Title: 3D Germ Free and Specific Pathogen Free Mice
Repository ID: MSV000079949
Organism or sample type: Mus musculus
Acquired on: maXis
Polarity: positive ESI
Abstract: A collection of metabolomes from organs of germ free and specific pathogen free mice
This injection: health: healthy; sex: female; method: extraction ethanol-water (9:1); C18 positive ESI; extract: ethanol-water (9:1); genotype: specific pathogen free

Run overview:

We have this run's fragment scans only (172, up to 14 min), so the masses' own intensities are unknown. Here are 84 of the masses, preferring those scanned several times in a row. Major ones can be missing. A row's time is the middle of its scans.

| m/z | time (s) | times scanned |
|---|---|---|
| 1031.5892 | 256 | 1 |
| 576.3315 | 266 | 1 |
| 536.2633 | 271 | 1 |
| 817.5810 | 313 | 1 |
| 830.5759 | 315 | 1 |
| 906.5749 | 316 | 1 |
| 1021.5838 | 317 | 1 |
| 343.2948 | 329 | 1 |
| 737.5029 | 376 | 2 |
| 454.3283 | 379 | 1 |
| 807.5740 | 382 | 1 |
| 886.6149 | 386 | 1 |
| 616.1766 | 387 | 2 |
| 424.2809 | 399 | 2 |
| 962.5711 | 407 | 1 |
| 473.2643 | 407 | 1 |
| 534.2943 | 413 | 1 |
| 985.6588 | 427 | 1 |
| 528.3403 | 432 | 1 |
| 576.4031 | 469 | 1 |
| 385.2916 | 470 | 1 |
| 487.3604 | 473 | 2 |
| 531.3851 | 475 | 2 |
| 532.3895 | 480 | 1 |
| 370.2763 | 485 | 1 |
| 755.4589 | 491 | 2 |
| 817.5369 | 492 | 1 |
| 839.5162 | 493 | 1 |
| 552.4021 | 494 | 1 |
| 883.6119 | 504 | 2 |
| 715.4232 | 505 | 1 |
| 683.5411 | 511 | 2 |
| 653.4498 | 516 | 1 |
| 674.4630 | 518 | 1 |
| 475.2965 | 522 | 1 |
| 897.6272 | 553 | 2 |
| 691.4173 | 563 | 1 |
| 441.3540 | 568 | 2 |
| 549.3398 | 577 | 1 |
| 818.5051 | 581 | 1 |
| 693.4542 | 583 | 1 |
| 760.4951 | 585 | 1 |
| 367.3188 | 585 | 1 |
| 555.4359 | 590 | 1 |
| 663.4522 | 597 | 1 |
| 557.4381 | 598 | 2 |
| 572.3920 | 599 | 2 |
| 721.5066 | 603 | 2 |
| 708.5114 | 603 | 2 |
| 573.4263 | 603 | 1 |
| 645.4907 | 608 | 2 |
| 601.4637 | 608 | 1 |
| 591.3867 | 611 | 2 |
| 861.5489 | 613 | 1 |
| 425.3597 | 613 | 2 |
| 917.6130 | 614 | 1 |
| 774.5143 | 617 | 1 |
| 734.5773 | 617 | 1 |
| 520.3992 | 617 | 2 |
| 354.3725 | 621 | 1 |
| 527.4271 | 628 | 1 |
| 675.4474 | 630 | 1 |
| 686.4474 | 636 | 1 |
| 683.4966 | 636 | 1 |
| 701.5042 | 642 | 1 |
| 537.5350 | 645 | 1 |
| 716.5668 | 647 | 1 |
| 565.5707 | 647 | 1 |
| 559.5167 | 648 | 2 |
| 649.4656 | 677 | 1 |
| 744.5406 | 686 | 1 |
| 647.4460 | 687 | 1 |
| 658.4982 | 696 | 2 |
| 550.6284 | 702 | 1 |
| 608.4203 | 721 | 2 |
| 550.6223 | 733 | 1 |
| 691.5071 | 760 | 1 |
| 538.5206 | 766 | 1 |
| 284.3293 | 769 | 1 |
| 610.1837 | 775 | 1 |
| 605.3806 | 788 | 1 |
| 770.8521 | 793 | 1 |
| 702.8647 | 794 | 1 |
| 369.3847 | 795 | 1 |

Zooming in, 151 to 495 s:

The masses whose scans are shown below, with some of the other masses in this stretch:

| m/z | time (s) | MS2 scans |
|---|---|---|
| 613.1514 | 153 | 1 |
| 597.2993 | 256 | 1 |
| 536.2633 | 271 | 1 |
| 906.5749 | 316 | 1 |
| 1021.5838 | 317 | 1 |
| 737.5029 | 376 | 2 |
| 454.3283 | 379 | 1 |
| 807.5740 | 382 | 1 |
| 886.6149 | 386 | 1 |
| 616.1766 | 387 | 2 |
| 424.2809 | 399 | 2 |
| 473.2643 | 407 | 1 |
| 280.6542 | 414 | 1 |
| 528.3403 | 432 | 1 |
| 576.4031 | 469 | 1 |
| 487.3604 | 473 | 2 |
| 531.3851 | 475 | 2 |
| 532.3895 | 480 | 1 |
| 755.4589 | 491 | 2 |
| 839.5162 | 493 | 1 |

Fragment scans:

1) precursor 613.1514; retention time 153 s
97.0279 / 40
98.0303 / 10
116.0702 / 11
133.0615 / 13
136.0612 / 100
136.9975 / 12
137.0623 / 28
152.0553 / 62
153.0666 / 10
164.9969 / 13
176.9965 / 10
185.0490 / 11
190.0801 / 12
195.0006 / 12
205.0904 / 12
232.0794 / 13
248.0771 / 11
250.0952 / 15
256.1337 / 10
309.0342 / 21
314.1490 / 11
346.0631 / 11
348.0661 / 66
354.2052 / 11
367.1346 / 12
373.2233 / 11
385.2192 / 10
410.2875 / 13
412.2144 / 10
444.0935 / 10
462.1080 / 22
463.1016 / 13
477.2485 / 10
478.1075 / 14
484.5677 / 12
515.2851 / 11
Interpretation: Likely formula C20H25N10O11P ([M+H]+, ion C20H26N10O11P+).
Candidates for C20H25N10O11P [M+H]+, with the chance of each:
- Nc1nc2c(ncn2C2OC(COP(=O)(O)OC3C(CO)OC(n4cnc5c(N)ncnc54)C3O)C(O)C2O)c(=O)[nH]1 0.19
- Nc1nc2c(ncn2C2OC(CO)C(OP(=O)(O)OCC3OC(n4cnc5c(N)ncnc54)C(O)C3O)C2O)c(=O)[nH]1 0.16
- Nc1nc2c(ncn2C2OC(CO)C(O)C2OP(=O)(O)OCC2OC(n3cnc4c(N)ncnc43)C(O)C2O)c(=O)[nH]1 0.13
- NC1=NC(=O)C2N=CN(C3OC(CO)C(O)C3OP(=O)(O)OCC3OC(n4cnc5c(N)ncnc54)C(O)C3O)C2=N1 0.03
- not listed 0.49
Annotated peaks:
- 97.0279: C5H5O2+
- 116.0702: C5H10NO2+
- 133.0615: C4H9N2O3+
- 152.0553: C4H10NO5+
- 354.2052: C18H24N7O+
- 385.2192: C17H25N10O+

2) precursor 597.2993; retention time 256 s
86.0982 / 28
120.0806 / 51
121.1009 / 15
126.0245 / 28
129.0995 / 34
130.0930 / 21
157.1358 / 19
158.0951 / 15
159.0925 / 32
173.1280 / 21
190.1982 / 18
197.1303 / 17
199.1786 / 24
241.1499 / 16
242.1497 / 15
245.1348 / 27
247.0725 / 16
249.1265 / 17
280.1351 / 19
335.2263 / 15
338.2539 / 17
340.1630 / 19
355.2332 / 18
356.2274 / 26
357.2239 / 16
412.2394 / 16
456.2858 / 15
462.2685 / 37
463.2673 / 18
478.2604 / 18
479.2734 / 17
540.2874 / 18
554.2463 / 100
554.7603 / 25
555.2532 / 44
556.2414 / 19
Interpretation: Losses from the precursor: C3H6 to 555.2532. Small ions: 121.1009 C9H13+, 120.0806 C8H10N+. No formula scored well. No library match.

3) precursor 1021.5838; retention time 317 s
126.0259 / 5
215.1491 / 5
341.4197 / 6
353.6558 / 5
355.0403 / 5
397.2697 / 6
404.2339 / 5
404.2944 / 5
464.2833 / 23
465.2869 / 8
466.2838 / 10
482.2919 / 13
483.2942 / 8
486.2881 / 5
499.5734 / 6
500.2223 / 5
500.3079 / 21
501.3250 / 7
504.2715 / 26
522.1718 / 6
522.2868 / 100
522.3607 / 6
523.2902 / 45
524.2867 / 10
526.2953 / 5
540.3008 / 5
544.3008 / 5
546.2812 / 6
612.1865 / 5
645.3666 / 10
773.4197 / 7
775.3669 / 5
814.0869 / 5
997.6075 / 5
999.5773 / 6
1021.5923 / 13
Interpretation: The ion is C52H90N2NaO12S2+. Much of the strong signal is not assigned to this ion.

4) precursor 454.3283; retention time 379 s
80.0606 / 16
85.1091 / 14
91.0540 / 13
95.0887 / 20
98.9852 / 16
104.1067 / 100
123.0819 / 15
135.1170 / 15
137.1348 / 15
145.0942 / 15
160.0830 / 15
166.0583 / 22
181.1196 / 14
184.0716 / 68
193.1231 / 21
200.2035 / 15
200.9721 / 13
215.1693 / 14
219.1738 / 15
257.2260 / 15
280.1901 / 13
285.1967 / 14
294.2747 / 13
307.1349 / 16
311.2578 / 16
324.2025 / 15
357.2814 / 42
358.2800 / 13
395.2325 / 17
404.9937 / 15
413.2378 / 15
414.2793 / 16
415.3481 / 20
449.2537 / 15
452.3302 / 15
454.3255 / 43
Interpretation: Ion formula probably C22H49NO6P+.

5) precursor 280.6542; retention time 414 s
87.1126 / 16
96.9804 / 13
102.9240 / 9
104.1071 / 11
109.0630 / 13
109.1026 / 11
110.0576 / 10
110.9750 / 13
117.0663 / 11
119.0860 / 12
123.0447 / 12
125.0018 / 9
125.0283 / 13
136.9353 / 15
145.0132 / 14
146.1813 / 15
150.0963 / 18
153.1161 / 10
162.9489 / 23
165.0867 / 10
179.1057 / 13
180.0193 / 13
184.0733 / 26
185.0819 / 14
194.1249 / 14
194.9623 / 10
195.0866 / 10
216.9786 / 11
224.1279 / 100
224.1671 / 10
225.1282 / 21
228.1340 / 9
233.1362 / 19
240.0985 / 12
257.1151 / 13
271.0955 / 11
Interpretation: No formula scored well. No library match.

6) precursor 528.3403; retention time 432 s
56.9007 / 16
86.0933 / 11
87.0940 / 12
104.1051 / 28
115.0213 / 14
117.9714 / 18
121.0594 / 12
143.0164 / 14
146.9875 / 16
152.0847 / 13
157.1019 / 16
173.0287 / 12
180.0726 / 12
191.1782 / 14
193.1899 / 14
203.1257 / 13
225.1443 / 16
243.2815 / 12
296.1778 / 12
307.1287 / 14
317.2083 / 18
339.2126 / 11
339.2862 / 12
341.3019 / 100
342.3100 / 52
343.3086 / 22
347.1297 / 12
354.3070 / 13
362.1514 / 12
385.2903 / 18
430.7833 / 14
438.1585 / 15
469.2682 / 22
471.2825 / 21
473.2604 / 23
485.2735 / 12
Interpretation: Losses from the precursor: C3H9N to 469.2682. Small ions: 157.1019 C12H13+. No formula scored well. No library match.

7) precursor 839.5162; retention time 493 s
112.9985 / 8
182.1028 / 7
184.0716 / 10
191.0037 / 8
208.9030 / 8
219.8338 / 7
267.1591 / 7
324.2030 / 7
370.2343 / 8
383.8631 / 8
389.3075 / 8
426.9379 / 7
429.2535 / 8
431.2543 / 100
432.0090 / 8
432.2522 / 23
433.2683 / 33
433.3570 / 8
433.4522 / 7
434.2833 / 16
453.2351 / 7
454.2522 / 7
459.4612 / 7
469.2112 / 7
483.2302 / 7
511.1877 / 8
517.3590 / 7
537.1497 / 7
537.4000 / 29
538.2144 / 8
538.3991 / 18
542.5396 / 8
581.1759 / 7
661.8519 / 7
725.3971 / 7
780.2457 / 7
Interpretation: Ion formula probably C44H81KO10P+. Another ion of the same compound would help confirm this.
Annotated peaks:
- 267.1591: C15H23O4+
- 432.2522: C25H36O6+•
- 434.2833: C29H38O3+•
- 469.2112: C22H39KO6P+
- 483.2302: C23H41KO6P+
- 511.1877: C23H37KO8P+

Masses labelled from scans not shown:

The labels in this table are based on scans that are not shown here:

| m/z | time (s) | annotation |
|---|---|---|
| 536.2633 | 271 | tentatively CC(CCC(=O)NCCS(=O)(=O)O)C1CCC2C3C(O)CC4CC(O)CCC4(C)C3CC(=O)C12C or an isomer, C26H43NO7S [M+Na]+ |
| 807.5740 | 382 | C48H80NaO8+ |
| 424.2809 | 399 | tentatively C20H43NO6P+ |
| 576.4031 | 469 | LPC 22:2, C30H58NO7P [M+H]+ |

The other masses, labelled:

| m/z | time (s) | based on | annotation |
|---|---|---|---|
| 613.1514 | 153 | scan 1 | probably C20H25N10O11P [M+H]+ |
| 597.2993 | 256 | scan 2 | unknown |
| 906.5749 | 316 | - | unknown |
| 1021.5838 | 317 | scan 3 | probably C52H90N2NaO12S2+ (the spectrum may be mixed) |
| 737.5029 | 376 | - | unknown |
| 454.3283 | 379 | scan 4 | tentatively C22H49NO6P+ |
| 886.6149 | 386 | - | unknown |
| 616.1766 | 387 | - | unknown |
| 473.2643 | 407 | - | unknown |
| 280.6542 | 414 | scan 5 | unknown |
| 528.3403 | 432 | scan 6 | unknown |
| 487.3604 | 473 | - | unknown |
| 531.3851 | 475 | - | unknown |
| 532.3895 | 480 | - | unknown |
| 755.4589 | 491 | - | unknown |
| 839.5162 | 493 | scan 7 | tentatively C44H81KO10P+ |